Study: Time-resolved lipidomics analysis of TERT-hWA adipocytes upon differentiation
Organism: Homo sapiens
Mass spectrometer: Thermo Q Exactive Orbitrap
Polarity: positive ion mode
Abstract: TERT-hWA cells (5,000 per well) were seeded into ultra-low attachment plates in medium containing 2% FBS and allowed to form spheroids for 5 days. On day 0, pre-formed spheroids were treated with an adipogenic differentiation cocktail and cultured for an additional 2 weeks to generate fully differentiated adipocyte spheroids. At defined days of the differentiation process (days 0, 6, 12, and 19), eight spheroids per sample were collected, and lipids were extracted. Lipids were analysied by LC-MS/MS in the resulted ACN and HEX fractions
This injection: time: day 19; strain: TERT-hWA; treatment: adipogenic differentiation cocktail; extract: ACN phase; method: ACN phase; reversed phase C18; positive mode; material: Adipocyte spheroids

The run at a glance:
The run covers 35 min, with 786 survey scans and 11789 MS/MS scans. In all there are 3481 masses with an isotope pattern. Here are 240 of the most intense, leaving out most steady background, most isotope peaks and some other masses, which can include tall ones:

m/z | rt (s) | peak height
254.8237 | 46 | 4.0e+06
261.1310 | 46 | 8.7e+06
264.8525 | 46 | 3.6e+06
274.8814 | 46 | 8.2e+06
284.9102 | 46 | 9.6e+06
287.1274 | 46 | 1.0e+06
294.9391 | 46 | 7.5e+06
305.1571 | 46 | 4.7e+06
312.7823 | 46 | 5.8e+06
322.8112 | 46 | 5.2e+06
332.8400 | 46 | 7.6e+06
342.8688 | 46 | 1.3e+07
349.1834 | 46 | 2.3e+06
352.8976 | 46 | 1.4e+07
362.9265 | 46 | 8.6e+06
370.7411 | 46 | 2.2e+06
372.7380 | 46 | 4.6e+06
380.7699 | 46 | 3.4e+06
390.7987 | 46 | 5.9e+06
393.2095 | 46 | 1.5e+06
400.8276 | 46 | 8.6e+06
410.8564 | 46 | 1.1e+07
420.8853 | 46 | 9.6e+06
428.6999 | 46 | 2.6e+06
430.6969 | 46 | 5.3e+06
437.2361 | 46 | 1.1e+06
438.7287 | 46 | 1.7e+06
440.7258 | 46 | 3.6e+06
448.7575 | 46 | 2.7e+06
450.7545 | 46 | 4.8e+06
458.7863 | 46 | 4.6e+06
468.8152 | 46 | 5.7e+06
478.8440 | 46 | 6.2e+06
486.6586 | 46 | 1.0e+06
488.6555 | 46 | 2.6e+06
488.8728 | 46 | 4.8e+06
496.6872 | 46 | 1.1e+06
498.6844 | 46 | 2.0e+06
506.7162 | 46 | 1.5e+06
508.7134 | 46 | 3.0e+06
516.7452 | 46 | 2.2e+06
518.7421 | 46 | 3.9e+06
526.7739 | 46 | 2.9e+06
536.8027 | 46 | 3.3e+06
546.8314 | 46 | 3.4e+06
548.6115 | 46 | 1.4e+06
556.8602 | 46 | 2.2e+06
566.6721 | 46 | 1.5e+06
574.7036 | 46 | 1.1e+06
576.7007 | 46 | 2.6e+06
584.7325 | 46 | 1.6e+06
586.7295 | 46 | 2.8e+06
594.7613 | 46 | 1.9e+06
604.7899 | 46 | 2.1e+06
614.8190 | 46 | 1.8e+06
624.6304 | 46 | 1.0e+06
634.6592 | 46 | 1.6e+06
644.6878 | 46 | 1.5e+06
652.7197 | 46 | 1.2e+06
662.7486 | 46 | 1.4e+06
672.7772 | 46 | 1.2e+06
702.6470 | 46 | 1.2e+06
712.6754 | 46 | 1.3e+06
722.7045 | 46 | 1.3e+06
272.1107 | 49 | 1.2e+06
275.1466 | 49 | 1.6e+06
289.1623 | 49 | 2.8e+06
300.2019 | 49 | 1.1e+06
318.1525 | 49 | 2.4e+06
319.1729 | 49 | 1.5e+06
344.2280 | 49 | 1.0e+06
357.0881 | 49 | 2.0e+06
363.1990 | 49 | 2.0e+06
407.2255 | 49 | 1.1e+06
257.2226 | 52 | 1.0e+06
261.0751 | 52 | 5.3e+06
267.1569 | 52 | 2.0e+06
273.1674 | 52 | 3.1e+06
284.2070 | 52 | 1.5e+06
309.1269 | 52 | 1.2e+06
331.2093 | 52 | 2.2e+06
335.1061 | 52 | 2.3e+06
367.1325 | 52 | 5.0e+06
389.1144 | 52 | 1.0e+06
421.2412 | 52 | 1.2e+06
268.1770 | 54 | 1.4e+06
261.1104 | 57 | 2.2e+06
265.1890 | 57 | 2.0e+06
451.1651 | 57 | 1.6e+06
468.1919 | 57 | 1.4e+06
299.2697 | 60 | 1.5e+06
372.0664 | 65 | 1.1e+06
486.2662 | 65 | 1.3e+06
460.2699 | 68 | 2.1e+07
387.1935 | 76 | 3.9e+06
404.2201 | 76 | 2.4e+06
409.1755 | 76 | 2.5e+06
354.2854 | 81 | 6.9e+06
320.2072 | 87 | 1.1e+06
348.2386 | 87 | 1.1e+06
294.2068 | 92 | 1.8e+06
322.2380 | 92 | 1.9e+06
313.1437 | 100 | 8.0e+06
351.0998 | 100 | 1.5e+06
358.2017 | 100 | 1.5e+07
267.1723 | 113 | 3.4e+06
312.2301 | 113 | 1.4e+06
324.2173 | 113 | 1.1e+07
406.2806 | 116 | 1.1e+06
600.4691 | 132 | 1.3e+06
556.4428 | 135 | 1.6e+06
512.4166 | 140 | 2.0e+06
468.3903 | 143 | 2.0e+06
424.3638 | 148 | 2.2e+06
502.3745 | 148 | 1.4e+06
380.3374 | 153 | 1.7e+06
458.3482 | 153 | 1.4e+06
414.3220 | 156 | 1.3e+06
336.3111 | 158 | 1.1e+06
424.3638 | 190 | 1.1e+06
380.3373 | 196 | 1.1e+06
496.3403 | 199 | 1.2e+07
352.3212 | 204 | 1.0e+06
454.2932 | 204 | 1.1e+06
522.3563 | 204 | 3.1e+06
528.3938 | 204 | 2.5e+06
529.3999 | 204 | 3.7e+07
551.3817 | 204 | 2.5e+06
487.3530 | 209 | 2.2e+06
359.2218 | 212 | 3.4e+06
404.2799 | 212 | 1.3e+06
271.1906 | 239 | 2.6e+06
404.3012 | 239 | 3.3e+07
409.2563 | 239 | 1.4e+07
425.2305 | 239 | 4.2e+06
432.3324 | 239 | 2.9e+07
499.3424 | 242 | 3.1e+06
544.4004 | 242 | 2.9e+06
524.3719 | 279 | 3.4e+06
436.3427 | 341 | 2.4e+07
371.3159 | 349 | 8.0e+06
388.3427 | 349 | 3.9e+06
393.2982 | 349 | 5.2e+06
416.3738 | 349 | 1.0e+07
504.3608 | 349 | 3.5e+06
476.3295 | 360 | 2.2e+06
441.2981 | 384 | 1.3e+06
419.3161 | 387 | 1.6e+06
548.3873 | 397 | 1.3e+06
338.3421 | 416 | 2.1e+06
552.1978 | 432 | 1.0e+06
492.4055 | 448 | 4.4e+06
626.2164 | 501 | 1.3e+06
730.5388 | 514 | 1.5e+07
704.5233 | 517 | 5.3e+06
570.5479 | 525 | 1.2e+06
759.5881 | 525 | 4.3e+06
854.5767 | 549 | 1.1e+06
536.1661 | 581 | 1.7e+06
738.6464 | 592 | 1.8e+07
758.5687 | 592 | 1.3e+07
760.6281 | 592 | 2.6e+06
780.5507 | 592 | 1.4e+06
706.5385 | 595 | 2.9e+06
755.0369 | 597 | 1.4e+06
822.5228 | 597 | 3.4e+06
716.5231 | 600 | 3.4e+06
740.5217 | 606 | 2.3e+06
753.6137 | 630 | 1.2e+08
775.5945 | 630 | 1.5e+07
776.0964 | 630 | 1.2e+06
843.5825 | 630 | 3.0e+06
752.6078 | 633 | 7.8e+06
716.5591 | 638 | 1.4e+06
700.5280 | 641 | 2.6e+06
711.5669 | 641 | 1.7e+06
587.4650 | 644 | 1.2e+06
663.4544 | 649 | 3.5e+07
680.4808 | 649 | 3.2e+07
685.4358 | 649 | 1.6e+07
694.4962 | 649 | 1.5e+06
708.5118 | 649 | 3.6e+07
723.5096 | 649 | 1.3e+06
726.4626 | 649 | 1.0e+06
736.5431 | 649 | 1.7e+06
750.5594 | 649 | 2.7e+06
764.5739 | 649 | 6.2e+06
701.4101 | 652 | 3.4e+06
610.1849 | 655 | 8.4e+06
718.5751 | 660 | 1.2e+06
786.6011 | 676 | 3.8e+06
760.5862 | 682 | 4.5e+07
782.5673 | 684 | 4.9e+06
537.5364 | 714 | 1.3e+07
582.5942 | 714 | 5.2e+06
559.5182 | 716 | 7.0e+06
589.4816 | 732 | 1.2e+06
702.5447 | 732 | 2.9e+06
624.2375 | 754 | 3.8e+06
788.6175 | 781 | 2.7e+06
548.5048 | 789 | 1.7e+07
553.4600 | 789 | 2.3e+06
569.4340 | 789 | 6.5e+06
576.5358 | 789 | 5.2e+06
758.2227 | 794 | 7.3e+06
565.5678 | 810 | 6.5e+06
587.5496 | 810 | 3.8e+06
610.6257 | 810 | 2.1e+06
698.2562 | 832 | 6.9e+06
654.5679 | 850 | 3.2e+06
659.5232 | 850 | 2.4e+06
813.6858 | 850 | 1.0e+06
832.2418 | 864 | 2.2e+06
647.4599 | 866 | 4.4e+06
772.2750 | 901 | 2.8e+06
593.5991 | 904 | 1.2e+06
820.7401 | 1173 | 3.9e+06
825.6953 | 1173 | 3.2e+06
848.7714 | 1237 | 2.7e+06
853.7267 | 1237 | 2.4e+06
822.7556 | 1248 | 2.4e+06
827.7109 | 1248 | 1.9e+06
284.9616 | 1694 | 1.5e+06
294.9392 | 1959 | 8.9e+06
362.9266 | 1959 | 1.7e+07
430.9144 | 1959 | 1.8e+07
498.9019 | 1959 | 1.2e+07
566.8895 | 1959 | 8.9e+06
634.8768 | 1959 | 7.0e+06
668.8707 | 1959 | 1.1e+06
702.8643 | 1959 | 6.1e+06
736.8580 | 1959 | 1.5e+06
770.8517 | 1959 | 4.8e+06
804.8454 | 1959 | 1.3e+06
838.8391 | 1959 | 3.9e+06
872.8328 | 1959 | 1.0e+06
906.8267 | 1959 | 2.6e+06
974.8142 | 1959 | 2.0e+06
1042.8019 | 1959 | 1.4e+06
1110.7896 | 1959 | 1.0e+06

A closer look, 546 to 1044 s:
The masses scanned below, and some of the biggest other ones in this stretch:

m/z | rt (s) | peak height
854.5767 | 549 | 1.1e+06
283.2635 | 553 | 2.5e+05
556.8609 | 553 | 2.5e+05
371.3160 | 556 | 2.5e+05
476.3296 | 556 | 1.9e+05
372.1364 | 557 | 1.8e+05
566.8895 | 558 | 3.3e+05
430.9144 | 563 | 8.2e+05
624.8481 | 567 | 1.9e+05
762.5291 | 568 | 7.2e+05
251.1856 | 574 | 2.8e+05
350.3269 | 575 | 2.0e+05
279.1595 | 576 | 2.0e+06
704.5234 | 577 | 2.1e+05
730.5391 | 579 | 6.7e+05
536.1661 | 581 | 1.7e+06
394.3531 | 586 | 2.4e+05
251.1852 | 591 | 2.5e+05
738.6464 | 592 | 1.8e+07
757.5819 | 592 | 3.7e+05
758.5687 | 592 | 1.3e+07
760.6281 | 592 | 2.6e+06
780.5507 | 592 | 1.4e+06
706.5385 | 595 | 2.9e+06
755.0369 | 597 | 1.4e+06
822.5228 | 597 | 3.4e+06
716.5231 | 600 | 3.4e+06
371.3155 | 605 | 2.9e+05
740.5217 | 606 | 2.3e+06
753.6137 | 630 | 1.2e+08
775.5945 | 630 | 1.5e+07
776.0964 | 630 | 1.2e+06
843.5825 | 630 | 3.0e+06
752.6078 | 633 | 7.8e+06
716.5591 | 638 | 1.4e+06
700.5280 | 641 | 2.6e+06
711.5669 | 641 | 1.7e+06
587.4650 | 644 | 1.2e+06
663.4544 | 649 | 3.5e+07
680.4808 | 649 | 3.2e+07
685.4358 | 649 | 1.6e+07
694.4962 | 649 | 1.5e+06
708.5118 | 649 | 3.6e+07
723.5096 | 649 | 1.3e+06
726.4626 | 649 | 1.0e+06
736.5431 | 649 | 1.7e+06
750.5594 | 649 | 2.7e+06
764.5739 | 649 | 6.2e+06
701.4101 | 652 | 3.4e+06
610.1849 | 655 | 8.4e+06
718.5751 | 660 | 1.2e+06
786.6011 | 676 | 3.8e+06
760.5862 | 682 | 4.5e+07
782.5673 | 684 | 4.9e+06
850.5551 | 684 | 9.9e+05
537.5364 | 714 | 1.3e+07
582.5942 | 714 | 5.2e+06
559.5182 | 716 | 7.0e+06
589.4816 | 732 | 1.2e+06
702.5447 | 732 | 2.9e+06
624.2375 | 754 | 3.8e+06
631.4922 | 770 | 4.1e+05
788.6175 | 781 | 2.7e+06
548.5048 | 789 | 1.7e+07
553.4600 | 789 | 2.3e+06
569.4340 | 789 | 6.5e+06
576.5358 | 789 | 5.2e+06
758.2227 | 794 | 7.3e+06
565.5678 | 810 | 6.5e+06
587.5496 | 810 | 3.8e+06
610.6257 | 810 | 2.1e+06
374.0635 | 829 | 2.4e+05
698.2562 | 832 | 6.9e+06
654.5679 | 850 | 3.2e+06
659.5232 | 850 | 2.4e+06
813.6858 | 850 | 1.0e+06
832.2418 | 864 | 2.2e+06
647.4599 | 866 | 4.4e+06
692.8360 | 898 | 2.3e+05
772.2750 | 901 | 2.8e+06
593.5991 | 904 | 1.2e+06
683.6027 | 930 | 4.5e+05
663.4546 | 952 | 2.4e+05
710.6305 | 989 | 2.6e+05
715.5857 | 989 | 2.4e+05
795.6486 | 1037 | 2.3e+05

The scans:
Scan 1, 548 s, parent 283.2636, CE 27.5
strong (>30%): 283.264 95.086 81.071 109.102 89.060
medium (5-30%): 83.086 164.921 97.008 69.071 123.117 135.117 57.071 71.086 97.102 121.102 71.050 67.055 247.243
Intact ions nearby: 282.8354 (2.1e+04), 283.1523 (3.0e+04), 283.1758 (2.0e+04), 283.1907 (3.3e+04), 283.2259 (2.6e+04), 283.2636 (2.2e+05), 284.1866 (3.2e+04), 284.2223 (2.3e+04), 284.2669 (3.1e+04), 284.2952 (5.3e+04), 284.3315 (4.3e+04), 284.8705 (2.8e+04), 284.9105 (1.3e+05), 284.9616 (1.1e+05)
C18H35O2+; most likely C18H34O2 as [M+H]+. No structure assigned. (p = 0.78).
Peak assignments:
57.071 C4H9+
67.055 C5H7+
69.071 C5H9+
71.050 C4H7O+
71.086 C5H11+
81.071 C6H9+
83.086 C6H11+
95.086 C7H11+ (C11H24O2 lost)
97.102 C7H13+ (C11H22O2 lost)
109.102 C8H13+ (C10H22O2 lost)
121.102 C9H13+
123.117 C9H15+ (C9H20O2 lost)
135.117 C10H15+
247.243 C18H31+ (2 H2O lost)
283.264 precursor

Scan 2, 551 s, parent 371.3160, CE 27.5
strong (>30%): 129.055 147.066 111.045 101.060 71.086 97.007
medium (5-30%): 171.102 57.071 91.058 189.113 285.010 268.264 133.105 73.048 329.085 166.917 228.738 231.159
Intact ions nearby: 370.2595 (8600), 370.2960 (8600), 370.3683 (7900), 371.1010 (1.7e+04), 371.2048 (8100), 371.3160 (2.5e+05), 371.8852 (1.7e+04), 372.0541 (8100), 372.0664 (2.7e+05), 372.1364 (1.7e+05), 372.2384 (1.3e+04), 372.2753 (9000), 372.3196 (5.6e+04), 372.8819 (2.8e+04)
Likely Di(2-ethylhexyl) adipate, CCCCC(CC)COC(=O)CCCCC(=O)OCC(CC)CCCC (C22H42O4, [M+H]+). (p = 0.86). Class: Fatty Acyls.
Peak assignments:
57.071 C4H9+
71.086 C5H11+
101.060 C5H9O2+
111.045 C6H7O2+
129.055 C6H9O3+
147.066 C6H11O4+
171.102 C9H15O3+
189.113 C9H17O4+ (C13H26 lost)
231.159 C12H23O4+ (C10H20 lost)
Ranked candidates for C22H42O4 [M+H]+:
Di(2-ethylhexyl) adipate, CCCCC(CC)COC(=O)CCCCC(=O)OCC(CC)CCCC: 86%
not listed: 14%

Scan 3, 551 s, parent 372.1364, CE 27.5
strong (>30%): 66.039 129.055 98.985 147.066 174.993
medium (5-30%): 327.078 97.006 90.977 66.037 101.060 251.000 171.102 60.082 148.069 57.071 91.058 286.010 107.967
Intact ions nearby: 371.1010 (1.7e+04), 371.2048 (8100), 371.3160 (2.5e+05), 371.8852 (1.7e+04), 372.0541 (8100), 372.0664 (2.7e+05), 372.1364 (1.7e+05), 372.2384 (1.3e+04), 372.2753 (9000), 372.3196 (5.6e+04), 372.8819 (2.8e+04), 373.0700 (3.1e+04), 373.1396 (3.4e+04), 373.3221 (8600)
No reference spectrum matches. Formula: undetermined. By mass alone: 171.102 C9H15O3+, 147.066 C6H11O4+, 129.055 C6H9O3+, 101.060 C5H9O2+. The spectrum may be mixed.

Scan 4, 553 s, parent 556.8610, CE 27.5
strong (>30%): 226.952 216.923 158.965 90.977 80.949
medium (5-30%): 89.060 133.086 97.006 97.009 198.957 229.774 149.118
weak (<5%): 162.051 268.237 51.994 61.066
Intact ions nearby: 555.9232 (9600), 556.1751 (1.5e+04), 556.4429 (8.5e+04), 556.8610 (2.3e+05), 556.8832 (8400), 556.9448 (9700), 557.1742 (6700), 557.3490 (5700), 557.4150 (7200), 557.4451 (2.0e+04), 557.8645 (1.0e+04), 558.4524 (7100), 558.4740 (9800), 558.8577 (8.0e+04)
Reads as inorganic or metal-containing ion. (p = 0.80)

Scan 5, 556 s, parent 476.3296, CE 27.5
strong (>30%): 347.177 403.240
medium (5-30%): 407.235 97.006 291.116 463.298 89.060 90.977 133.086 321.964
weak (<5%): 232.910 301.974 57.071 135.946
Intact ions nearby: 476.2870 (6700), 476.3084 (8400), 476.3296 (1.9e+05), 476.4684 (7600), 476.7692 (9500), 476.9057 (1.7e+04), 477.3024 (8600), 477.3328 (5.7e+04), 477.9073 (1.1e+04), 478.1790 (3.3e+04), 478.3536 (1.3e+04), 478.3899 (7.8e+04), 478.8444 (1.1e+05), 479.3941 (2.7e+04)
[M+NH4]+ of C28H43O3P; best candidate, uncertain: bis(2,4-ditert-butylphenyl) hydrogen phosphite, CC(C)(C)c1ccc(OP(O)Oc2ccc(C(C)(C)C)cc2C(C)(C)C)c(C(C)(C)C)c1. (p = 0.55). Class: Benzene and substituted derivatives.
Peak assignments:
57.071 C4H9+
291.116 C16H20O3P+ (C12H27N lost)
347.177 C20H28O3P+ (C8H19N lost)
Ranked candidates for C28H43O3P [M+NH4]+:
bis(2,4-ditert-butylphenyl) hydrogen phosphite, CC(C)(C)c1ccc(OP(O)Oc2ccc(C(C)(C)C)cc2C(C)(C)C)c(C(C)(C)C)c1: 55%
not listed: 45%

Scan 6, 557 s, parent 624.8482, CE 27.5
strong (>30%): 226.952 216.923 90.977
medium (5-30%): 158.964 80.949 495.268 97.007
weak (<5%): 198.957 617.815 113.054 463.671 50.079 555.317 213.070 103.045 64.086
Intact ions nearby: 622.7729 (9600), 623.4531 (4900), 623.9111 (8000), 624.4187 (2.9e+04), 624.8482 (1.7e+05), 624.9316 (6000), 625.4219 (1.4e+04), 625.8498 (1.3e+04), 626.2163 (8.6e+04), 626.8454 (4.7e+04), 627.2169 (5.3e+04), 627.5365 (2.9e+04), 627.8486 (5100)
Reads as inorganic or metal-containing ion. (p = 0.80)

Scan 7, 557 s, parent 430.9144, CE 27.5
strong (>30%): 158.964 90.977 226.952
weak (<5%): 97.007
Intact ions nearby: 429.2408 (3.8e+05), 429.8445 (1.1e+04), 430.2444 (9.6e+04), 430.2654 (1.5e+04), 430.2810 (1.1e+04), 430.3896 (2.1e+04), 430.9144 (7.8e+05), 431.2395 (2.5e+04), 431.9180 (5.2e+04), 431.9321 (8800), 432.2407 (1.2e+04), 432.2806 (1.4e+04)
Reads as salt cluster ion. (p = 0.84)

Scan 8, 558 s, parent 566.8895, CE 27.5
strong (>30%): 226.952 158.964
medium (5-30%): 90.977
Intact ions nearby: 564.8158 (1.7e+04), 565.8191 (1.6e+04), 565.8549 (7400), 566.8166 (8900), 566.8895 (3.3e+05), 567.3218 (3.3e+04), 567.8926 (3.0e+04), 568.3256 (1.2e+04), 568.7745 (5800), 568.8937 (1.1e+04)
Reads as salt cluster ion. (p = 0.80)

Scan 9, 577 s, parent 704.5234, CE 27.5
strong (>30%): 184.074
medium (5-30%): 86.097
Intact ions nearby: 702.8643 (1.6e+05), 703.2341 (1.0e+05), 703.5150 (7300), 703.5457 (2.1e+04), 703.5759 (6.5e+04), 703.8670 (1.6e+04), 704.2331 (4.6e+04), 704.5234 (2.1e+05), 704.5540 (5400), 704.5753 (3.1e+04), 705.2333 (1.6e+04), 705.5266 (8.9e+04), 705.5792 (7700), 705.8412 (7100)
phosphatidylcholine; PC 30:1; C38H74NO8P; [M+H]+. Sum composition; the individual chains are not resolved.
Peak assignments:
86.097 C5H12N+
184.074 C5H15NO4P+

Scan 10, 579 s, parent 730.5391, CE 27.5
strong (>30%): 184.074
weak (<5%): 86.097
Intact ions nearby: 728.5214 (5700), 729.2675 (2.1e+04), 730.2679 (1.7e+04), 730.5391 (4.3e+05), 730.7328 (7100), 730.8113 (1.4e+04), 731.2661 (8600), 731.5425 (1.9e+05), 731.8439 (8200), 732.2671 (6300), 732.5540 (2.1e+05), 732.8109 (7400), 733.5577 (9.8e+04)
Lipid: PC 32:2 (C40H76NO8P, [M+H]+). Only the total of carbons and double bonds is known.
Peak assignments:
86.097 C5H12N+
184.074 C5H15NO4P+

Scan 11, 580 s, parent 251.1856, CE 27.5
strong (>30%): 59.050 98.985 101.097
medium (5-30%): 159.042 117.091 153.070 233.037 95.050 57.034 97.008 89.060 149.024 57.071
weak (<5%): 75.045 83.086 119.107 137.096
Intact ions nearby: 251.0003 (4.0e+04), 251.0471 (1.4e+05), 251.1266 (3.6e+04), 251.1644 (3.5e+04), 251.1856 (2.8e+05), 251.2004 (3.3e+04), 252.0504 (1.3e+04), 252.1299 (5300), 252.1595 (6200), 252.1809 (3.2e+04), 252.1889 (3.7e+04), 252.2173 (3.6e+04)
C12H27O5+; most likely C12H26O5 as [M+H]+. No structure assigned. (p = 0.98). Class: Organooxygen compounds.
Peak assignments:
57.034 C3H5O+
57.071 C4H9+ (C8H18O5 lost)
59.050 C3H7O+ (C9H20O4 lost)
75.045 C3H7O2+ (C9H20O3 lost)
83.086 C6H11+
89.060 C4H9O2+ (C8H18O3 lost)
95.050 C6H7O+
101.097 C6H13O+ (C6H14O4 lost)
117.091 C6H13O2+ (C6H14O3 lost)
Ranked candidates for C12H26O5 [M+H]+:
Tetrapropylene glycol, CC(O)COC(C)COC(C)COC(C)CO: 31%
1-[2-[2-(2-hydroxypropoxy)propoxy]propoxy]propan-2-ol, CC(O)COCC(C)OCC(C)OCC(C)O: 6%
3-[3-[3-(3-hydroxypropoxy)propoxy]propoxy]propan-1-ol, OCCCOCCCOCCCOCCCO: 5%
CC(O)COC(C)COCC(C)OCC(C)O: 3%
not listed: 55%

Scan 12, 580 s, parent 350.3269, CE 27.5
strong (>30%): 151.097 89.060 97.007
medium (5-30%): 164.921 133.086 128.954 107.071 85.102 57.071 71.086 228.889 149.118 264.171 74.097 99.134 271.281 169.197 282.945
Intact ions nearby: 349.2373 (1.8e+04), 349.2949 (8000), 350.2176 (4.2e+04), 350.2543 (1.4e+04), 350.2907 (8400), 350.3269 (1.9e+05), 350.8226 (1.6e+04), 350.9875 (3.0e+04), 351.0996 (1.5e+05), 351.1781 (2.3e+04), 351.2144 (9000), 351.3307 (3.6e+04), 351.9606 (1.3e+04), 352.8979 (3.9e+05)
C19H44NO4+; most likely C19H40O4 as [M+NH4]+. No structure assigned. (p = 0.90). Class: Organooxygen compounds.
Peak assignments:
57.071 C4H9+
71.086 C5H11+
85.102 C6H13+
107.071 C4H11O3+
149.118 C7H17O3+
151.097 C6H15O4+ (C13H29N lost)
Ranked candidates for C19H40O4 [M+NH4]+:
2-[2-(2-tridecoxyethoxy)ethoxy]ethanol, CCCCCCCCCCCCCOCCOCCOCCO: 49%
2-[2-(2-tridecan-2-yloxyethoxy)ethoxy]ethanol, CCCCCCCCCCCC(C)OCCOCCOCCO: 5%
not listed: 46%

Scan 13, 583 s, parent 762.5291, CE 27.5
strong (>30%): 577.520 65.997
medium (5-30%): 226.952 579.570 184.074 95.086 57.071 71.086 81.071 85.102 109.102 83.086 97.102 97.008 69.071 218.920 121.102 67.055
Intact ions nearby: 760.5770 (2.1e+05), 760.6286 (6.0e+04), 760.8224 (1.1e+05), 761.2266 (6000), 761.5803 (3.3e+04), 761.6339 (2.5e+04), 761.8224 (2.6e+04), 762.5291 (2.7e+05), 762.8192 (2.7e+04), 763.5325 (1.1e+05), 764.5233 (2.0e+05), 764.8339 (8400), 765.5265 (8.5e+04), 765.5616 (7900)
C40H77NO10P+; most likely C40H76NO10P as [M+H]+. No structure assigned. (p = 0.98). Class: Glycerophospholipids.
Peak assignments:
57.071 C4H9+
65.997 C3NO+
67.055 C5H7+
69.071 C5H9+
71.086 C5H11+
81.071 C6H9+
83.086 C6H11+
85.102 C6H13+
95.086 C7H11+
97.102 C7H13+
109.102 C8H13+
121.102 C9H13+
184.074 C5H15NO4P+
577.520 C37H69O4+ (C3H8NO6P lost)

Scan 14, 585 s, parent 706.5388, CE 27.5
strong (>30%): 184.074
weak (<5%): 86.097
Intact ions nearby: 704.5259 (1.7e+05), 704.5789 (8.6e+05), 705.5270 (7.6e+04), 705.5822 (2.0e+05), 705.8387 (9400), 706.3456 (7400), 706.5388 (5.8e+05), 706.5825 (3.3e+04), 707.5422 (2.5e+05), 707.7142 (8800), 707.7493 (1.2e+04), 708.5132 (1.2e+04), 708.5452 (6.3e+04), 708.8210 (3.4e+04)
C38H77NO8P+; most likely C38H76NO8P as [M+H]+. No structure assigned. (p = 0.97). Class: Glycerophospholipids.
Peak assignments:
86.097 C5H12N+
184.074 C5H15NO4P+

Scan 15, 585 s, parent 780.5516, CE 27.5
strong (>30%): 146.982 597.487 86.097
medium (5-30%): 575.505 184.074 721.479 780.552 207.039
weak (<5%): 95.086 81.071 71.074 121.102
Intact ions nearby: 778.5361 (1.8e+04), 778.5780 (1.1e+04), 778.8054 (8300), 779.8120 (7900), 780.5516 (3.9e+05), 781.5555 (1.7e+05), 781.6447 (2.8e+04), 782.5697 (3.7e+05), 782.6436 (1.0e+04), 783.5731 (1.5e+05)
C42H80NNaO8P+; most likely C42H80NO8P as [M+Na]+. No structure assigned. (p = 0.98). Class: Glycerophospholipids.
Peak assignments:
86.097 C5H12N+
146.982 C2H5NaO4P+
207.039 C5H13NaO5P+
575.505 C37H67O4+
721.479 C39H71NaO8P+ (C3H9N lost)
780.552 precursor

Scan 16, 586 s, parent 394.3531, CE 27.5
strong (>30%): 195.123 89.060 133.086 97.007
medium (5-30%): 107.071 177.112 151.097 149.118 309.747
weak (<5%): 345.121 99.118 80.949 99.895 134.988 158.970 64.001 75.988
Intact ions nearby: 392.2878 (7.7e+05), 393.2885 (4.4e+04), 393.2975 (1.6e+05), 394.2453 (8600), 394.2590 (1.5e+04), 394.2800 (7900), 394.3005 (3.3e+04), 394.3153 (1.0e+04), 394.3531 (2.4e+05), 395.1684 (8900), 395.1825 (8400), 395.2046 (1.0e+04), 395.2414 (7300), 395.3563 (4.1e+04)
C21H48NO5+; most likely C21H44O5 as [M+NH4]+. No structure assigned. (p = 0.95). Class: Organooxygen compounds.
Peak assignments:
99.118 C7H15+
107.071 C4H11O3+
149.118 C7H17O3+
151.097 C6H15O4+
195.123 C8H19O5+ (C13H29N lost)
Ranked candidates for C21H44O5 [M+NH4]+:
2-[2-[2-(2-tridecoxyethoxy)ethoxy]ethoxy]ethanol, CCCCCCCCCCCCCOCCOCCOCCOCCO: 13%
2-[2-[2-(2-tridecan-7-yloxyethoxy)ethoxy]ethoxy]ethanol, CCCCCCC(CCCCCC)OCCOCCOCCOCCO: 6%
CCCCCCCCCCCC(C)OCCOCCOCCOCCO (in silico): 4%
not listed: 77%

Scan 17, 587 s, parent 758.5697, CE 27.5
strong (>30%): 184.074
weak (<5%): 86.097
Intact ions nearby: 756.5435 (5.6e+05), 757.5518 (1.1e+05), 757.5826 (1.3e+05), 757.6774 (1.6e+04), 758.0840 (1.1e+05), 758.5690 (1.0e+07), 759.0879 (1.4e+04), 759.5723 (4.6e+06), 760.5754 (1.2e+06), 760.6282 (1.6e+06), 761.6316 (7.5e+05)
Comes out with scan 15, and the two masses fit one molecule, C42H80NO8P, as [M+Na]+ there and [M+H]+ here. [M+H]+ of PC 34:2, C42H80NO8P. (p = 0.99).
Peak assignments:
86.097 C5H12N+
184.074 C5H15NO4P+

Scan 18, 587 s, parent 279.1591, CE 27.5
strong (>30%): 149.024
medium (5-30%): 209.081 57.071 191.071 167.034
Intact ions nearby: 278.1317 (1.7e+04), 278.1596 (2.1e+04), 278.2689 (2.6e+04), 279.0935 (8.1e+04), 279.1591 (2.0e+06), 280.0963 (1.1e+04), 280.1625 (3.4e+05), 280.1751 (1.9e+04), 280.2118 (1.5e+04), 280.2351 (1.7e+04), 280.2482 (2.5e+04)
C16H23O4+; most likely C16H22O4 as [M+H]+. No structure assigned. (p = 0.95). Class: Benzene and substituted derivatives.
Peak assignments:
57.071 C4H9+
149.024 C8H5O3+ (C8H18O lost)
167.034 C8H7O4+ (C8H16 lost)
191.071 C11H11O3+ (C5H12O lost)
209.081 C11H13O4+ (C5H10 lost)
Ranked candidates for C16H22O4 [M+H]+:
2-O-pentan-2-yl 1-O-propyl benzene-1,2-dicarboxylate, CCCOC(=O)c1ccccc1C(=O)OC(C)CCC: 6%
Dibutyl phthalate, CCCCOC(=O)c1ccccc1C(=O)OCCCC: 4%
Diisobutyl phthalate, CC(C)COC(=O)c1ccccc1C(=O)OCC(C)C: 3%
not listed: 87%

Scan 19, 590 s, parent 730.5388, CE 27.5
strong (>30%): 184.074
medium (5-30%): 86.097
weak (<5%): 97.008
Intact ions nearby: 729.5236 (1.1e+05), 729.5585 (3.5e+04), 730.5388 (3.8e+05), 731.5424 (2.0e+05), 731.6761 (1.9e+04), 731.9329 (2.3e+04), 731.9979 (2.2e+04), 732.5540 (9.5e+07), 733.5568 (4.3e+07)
The ion is C40H77NO8P+. (p = 1.00). Class: Glycerophospholipids.
Peak assignments:
86.097 C5H12N+
184.074 C5H15NO4P+

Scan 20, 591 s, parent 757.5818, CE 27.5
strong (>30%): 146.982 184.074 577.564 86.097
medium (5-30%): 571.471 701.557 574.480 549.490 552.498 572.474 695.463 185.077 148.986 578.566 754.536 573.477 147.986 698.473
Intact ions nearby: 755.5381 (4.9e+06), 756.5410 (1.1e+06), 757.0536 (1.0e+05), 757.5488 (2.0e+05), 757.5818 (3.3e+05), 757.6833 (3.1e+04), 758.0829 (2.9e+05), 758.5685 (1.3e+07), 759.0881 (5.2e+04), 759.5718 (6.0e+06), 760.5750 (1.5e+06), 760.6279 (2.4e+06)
Reads as multiply charged ion. Another ion of the same compound would help confirm this. (p = 0.90)

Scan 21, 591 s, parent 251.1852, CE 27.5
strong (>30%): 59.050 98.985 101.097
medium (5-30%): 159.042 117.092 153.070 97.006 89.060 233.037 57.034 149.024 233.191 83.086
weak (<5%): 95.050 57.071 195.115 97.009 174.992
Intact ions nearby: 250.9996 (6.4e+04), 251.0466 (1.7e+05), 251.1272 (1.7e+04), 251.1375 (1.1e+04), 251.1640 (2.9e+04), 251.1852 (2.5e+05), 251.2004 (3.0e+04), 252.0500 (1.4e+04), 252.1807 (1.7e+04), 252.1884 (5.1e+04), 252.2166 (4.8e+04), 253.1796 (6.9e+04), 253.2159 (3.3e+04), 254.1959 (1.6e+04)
C12H27O5+; most likely C12H26O5 as [M+H]+. No structure assigned. (p = 0.98). Class: Organooxygen compounds.
Peak assignments:
57.034 C3H5O+
57.071 C4H9+ (C8H18O5 lost)
59.050 C3H7O+ (C9H20O4 lost)
83.086 C6H11+
89.060 C4H9O2+ (C8H18O3 lost)
95.050 C6H7O+
101.097 C6H13O+ (C6H14O4 lost)
117.092 C6H13O2+ (C6H14O3 lost)
Ranked candidates for C12H26O5 [M+H]+:
Tetrapropylene glycol, CC(O)COC(C)COC(C)COC(C)CO: 31%
1-[2-[2-(2-hydroxypropoxy)propoxy]propoxy]propan-2-ol, CC(O)COCC(C)OCC(C)OCC(C)O: 6%
3-[3-[3-(3-hydroxypropoxy)propoxy]propoxy]propan-1-ol, OCCCOCCCOCCCOCCCO: 5%
CC(O)COC(C)COCC(C)OCC(C)O: 3%
not listed: 55%

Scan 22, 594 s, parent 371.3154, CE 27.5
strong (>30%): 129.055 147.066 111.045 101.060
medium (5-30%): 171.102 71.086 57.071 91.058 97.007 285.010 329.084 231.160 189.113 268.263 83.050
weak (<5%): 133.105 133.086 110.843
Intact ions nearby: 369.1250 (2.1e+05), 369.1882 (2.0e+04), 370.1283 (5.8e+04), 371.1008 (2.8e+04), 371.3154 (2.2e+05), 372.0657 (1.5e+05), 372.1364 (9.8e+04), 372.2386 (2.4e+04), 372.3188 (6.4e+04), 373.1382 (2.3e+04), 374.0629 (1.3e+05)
[M+H]+ of C22H42O4. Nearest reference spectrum Di(2-ethylhexyl) adipate, CCCCC(CC)COC(=O)CCCCC(=O)OCC(CC)CCCC; the fit is partial, so an isomer is as likely. Belongs to Lipids and lipid-like molecules / Fatty Acyls.
Peak assignments:
57.071 C4H9+
71.086 C5H11+
101.060 C5H9O2+
111.045 C6H7O2+
129.055 C6H9O3+
147.066 C6H11O4+

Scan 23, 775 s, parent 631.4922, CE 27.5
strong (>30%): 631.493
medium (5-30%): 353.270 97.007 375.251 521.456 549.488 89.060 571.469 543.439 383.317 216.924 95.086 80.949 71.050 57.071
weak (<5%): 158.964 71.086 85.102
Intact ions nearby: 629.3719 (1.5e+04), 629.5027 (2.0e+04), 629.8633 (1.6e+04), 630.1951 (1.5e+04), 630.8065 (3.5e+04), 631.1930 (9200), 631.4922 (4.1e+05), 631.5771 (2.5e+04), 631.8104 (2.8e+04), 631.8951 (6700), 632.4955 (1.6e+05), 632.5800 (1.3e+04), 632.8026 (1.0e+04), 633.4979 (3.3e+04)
C37H68NaO6+; most likely C37H68O6 as [M+Na]+. No structure assigned. (p = 0.93). Class: Glycerolipids.
Peak assignments:
57.071 C4H9+
71.050 C4H7O+
71.086 C5H11+
85.102 C6H13+
95.086 C7H11+
353.270 C21H37O4+
375.251 C21H36NaO4+
383.317 C23H43O4+
521.456 C31H62NaO4+ (C6H6O2 lost)
543.439 C33H60NaO4+ (C4H8O2 lost)
631.493 precursor

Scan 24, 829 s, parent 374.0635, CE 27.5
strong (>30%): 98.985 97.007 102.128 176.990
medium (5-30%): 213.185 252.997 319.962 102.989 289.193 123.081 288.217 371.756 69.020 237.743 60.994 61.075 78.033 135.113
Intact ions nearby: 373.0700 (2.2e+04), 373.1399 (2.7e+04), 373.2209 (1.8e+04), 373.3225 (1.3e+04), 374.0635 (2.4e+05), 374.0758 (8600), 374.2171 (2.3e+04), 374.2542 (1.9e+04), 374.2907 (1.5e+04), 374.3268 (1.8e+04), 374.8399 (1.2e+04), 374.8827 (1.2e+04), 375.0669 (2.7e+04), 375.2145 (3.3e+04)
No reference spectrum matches. Formula: undetermined. By mass alone: 135.113 C5H15N2O2+, 123.081 C8H11O+, 102.128 C6H16N+.

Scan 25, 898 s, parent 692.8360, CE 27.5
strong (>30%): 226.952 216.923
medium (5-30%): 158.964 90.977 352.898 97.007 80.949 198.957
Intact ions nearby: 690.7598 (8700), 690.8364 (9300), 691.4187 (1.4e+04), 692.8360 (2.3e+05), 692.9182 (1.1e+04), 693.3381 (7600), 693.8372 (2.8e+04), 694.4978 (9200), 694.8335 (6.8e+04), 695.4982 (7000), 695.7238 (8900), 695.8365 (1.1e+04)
Reads as inorganic or metal-containing ion. (p = 0.80)

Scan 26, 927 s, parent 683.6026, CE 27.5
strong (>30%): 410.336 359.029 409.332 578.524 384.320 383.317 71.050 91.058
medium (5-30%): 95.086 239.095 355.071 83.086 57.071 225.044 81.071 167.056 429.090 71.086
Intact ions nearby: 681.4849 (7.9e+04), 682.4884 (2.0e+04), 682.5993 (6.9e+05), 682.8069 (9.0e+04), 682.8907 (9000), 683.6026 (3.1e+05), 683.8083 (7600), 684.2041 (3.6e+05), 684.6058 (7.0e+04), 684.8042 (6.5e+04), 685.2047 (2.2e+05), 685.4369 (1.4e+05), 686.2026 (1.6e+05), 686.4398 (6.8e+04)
The ion is C41H80NO6+. The selected precursor is its M+1 isotope peak.

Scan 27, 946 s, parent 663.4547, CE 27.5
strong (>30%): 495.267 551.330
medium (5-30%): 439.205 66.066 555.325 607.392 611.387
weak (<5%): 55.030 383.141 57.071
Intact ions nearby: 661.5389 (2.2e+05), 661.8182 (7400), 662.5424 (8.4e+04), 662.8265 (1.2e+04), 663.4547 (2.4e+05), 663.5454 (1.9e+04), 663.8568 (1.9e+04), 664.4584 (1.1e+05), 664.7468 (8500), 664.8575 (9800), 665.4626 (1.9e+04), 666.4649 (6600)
Likely Tris(2,4-di-tert-butylphenyl)phosphate, CC(C)(C)c1ccc(OP(=O)(Oc2ccc(C(C)(C)C)cc2C(C)(C)C)Oc2ccc(C(C)(C)C)cc2C(C)(C)C)c(C(C)(C)C)c1 (C42H63O4P, [M+H]+). (p = 0.77). Class: Organic phosphoric acids and derivatives.
Peak assignments:
439.205 C26H32O4P+
495.267 C30H40O4P+ (C12H24 lost)
551.330 C34H48O4P+ (C8H16 lost)
607.392 C38H56O4P+ (C4H8 lost)
Ranked candidates for C42H63O4P [M+H]+:
Tris(2,4-di-tert-butylphenyl)phosphate, CC(C)(C)c1ccc(OP(=O)(Oc2ccc(C(C)(C)C)cc2C(C)(C)C)Oc2ccc(C(C)(C)C)cc2C(C)(C)C)c(C(C)(C)C)c1: 77%
tris(3,5-ditert-butylphenyl) phosphate, CC(C)(C)c1cc(OP(=O)(Oc2cc(C(C)(C)C)cc(C(C)(C)C)c2)Oc2cc(C(C)(C)C)cc(C(C)(C)C)c2)cc(C(C)(C)C)c1: 4%
not listed: 19%

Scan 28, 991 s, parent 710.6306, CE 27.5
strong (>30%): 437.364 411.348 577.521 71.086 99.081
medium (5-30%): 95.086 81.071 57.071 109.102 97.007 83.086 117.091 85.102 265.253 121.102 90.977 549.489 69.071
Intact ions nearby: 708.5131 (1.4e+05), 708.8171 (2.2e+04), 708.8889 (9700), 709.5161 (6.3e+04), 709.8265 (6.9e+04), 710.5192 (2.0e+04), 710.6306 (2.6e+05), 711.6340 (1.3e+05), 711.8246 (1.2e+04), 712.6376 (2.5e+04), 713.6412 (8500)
[M+NH4]+ of TG 40:1, C43H80O6 (rule-based lipid annotation).
Peak assignments:
57.071 C4H9+
69.071 C5H9+
71.086 C5H11+
81.071 C6H9+
83.086 C6H11+
85.102 C6H13+
95.086 C7H11+
99.081 C6H11O+
109.102 C8H13+
117.091 C6H13O2+
121.102 C9H13+
265.253 C18H33O+
411.348 C25H47O4+
437.364 C27H49O4+
549.489 C35H65O4+ (C8H19NO2 lost)
577.521 C37H69O4+ (C6H15NO2 lost)

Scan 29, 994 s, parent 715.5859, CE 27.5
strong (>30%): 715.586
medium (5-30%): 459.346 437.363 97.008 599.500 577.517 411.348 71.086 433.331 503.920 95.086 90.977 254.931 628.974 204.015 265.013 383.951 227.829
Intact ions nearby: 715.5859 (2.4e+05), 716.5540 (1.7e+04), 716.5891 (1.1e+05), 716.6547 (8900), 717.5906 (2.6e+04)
Elutes with scan 28, and the two masses fit one molecule, C43H80O6, as [M+NH4]+ there and [M+Na]+ here. So this ion is probably C43H80NaO6+.
Peak assignments:
71.086 C5H11+
95.086 C7H11+
411.348 C25H47O4+
433.331 C25H46NaO4+
437.363 C27H49O4+
459.346 C27H48NaO4+
577.517 C35H70NaO4+ (C8H10O2 lost)
715.586 precursor

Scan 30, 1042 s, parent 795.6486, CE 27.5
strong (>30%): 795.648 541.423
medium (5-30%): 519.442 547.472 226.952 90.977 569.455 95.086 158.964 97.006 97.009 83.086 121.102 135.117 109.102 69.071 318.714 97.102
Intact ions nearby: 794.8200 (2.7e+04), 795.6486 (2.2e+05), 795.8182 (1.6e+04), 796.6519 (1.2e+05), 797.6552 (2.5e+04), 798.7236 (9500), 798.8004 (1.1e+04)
C49H88NaO6+; most likely C49H88O6 as [M+Na]+. No structure assigned. (p = 0.87). Class: Glycerolipids. This scan alone may not settle the call.
Peak assignments:
69.071 C5H9+
83.086 C6H11+
95.086 C7H11+
97.102 C7H13+
109.102 C8H13+
121.102 C9H13+
135.117 C10H15+
519.442 C33H59O4+
541.423 C33H58NaO4+
547.472 C33H64NaO4+
569.455 C35H62NaO4+
795.648 precursor

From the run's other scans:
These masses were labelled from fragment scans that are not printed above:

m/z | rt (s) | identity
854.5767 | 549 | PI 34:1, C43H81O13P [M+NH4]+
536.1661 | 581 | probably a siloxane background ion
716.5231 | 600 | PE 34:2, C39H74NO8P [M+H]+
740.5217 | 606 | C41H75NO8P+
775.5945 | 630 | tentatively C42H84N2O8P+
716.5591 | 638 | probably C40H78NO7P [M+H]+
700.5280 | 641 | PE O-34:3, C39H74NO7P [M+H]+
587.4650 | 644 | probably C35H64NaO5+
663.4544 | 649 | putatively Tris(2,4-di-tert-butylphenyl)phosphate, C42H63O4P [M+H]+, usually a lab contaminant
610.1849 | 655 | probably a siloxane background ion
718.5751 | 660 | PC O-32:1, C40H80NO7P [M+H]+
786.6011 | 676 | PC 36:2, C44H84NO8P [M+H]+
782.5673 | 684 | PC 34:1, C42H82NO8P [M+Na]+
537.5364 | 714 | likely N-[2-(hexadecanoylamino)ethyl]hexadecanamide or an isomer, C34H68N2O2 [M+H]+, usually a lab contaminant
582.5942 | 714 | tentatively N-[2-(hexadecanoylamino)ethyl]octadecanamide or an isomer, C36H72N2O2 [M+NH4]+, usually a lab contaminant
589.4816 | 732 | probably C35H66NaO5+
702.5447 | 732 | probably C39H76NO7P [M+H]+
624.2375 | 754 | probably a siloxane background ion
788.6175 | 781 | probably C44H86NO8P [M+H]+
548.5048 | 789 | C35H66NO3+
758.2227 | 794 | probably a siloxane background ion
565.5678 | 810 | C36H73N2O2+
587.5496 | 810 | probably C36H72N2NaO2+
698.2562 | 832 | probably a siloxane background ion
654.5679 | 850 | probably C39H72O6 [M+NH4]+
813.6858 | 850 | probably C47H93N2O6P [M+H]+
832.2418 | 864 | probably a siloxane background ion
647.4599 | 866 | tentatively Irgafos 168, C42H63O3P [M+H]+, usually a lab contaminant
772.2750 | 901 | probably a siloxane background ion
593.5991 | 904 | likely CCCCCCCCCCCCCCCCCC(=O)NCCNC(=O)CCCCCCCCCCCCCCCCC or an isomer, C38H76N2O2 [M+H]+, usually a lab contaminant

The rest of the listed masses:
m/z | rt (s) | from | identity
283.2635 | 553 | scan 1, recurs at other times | probably C18H34O2 [M+H]+ (perhaps background, or a peak's tail)
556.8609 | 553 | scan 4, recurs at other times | probably an inorganic or metal-containing ion (perhaps background, or a peak's tail)
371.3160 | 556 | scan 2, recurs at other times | likely Di(2-ethylhexyl) adipate, C22H42O4 [M+H]+, usually a lab contaminant (perhaps background, or a peak's tail)
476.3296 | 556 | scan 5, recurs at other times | tentatively bis(2,4-ditert-butylphenyl) hydrogen phosphite, C28H43O3P [M+NH4]+, usually a lab contaminant (perhaps background, or a peak's tail)
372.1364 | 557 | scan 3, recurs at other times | unlabelled (perhaps background, or a peak's tail)
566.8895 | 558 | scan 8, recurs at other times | probably a salt cluster ion (perhaps background, or a peak's tail)
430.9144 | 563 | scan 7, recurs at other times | probably a salt cluster ion (perhaps background, or a peak's tail)
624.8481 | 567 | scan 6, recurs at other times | probably an inorganic or metal-containing ion (perhaps background, or a peak's tail)
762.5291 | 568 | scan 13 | probably C40H76NO10P [M+H]+
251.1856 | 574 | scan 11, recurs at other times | probably C12H26O5 [M+H]+ (perhaps background, or a peak's tail)
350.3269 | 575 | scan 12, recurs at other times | probably C19H40O4 [M+NH4]+ (perhaps background, or a peak's tail)
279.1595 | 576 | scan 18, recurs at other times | probably C16H22O4 [M+H]+ (perhaps background, or a peak's tail)
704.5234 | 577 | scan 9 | PC 30:1, C38H74NO8P [M+H]+
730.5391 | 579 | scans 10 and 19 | PC 32:2, C40H76NO8P [M+H]+
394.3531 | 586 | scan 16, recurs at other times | probably C21H44O5 [M+NH4]+ (perhaps background, or a peak's tail)
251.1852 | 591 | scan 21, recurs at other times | probably C12H26O5 [M+H]+ (perhaps background, or a peak's tail)
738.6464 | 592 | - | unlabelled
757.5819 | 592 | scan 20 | probably a multiply charged ion
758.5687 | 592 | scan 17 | PC 34:2, C42H80NO8P [M+H]+
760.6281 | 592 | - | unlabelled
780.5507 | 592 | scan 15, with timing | probably [M+Na]+ of the molecule that gives 758.5687 (PC 34:2)
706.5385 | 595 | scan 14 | probably C38H76NO8P [M+H]+
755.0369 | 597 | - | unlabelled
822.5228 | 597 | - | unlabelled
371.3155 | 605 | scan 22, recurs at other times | tentatively Di(2-ethylhexyl) adipate or an isomer, C22H42O4 [M+H]+, usually a lab contaminant (perhaps background, or a peak's tail)
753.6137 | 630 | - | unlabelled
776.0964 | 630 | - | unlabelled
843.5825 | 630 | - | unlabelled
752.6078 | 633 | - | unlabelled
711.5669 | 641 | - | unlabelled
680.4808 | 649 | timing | probably [M+NH4]+ of the molecule that gives 663.4544 (putatively Tris(2,4-di-tert-butylphenyl)phosphate), usually a lab contaminant
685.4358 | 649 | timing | probably [M+Na]+ of the molecule that gives 663.4544 (putatively Tris(2,4-di-tert-butylphenyl)phosphate), usually a lab contaminant
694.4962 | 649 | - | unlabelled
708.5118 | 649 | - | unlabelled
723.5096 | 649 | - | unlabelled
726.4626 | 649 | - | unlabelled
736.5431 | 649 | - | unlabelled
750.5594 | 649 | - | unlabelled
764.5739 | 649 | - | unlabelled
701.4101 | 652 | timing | probably [M+K]+ of the molecule that gives 663.4544 (putatively Tris(2,4-di-tert-butylphenyl)phosphate), usually a lab contaminant
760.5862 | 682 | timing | probably [M+H]+ of the molecule that gives 782.5673 (PC 34:1)
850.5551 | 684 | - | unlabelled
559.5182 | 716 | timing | probably [M+Na]+ of the molecule that gives 537.5364 (likely N-[2-(hexadecanoylamino)ethyl]hexadecanamide or an isomer), usually a lab contaminant
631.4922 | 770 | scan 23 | probably C37H68O6 [M+Na]+
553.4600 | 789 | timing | probably [M+Na]+ of the molecule that gives 548.5048 (C35H62O3)
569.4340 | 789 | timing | probably [M+K]+ of the molecule that gives 548.5048 (C35H62O3)
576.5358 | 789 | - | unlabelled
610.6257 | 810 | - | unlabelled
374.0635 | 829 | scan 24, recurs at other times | unlabelled (perhaps background, or a peak's tail)
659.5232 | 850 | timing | probably [M+Na]+ of the molecule that gives 654.5679 (C39H72O6)
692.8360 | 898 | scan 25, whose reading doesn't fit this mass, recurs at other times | unlabelled (perhaps background, or a peak's tail)
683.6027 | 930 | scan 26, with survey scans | probably an isotope peak of 682.5993
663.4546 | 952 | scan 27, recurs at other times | likely Tris(2,4-di-tert-butylphenyl)phosphate, C42H63O4P [M+H]+, usually a lab contaminant (perhaps background, or a peak's tail)
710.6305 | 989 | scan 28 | TG 40:1, C43H80O6 [M+NH4]+
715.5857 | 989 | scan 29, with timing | probably [M+Na]+ of the molecule that gives 710.6305 (TG 40:1)
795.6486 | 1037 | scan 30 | probably C49H88O6 [M+Na]+

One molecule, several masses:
- At 592 s, 2 masses probably come from one molecule, PC 34:2 (C42H80NO8P): 758.5687 [M+H]+ and 780.5507 [M+Na]+.
- At 649 s, 4 masses probably come from one molecule, putatively Tris(2,4-di-tert-butylphenyl)phosphate (C42H63O4P), usually a lab contaminant: 663.4544 [M+H]+, 685.4358 [M+Na]+, 680.4808 [M+NH4]+ and 701.4101 [M+K]+.
- At 684 s, 2 masses probably come from one molecule, PC 34:1 (C42H82NO8P): 782.5673 [M+Na]+ and 760.5862 [M+H]+.
- At 714 s, 2 masses probably come from one molecule, likely N-[2-(hexadecanoylamino)ethyl]hexadecanamide or an isomer (C34H68N2O2), usually a lab contaminant: 537.5364 [M+H]+ and 559.5182 [M+Na]+.
- At 789 s, 3 masses probably come from one molecule, C35H62O3: 548.5048 [M+NH4]+, 553.4600 [M+Na]+ and 569.4340 [M+K]+.
- At 850 s, 2 masses probably come from one molecule, C39H72O6: 654.5679 [M+NH4]+ and 659.5232 [M+Na]+.
- At 989 s, 2 masses probably come from one molecule, TG 40:1 (C43H80O6): 710.6305 [M+NH4]+ and 715.5857 [M+Na]+.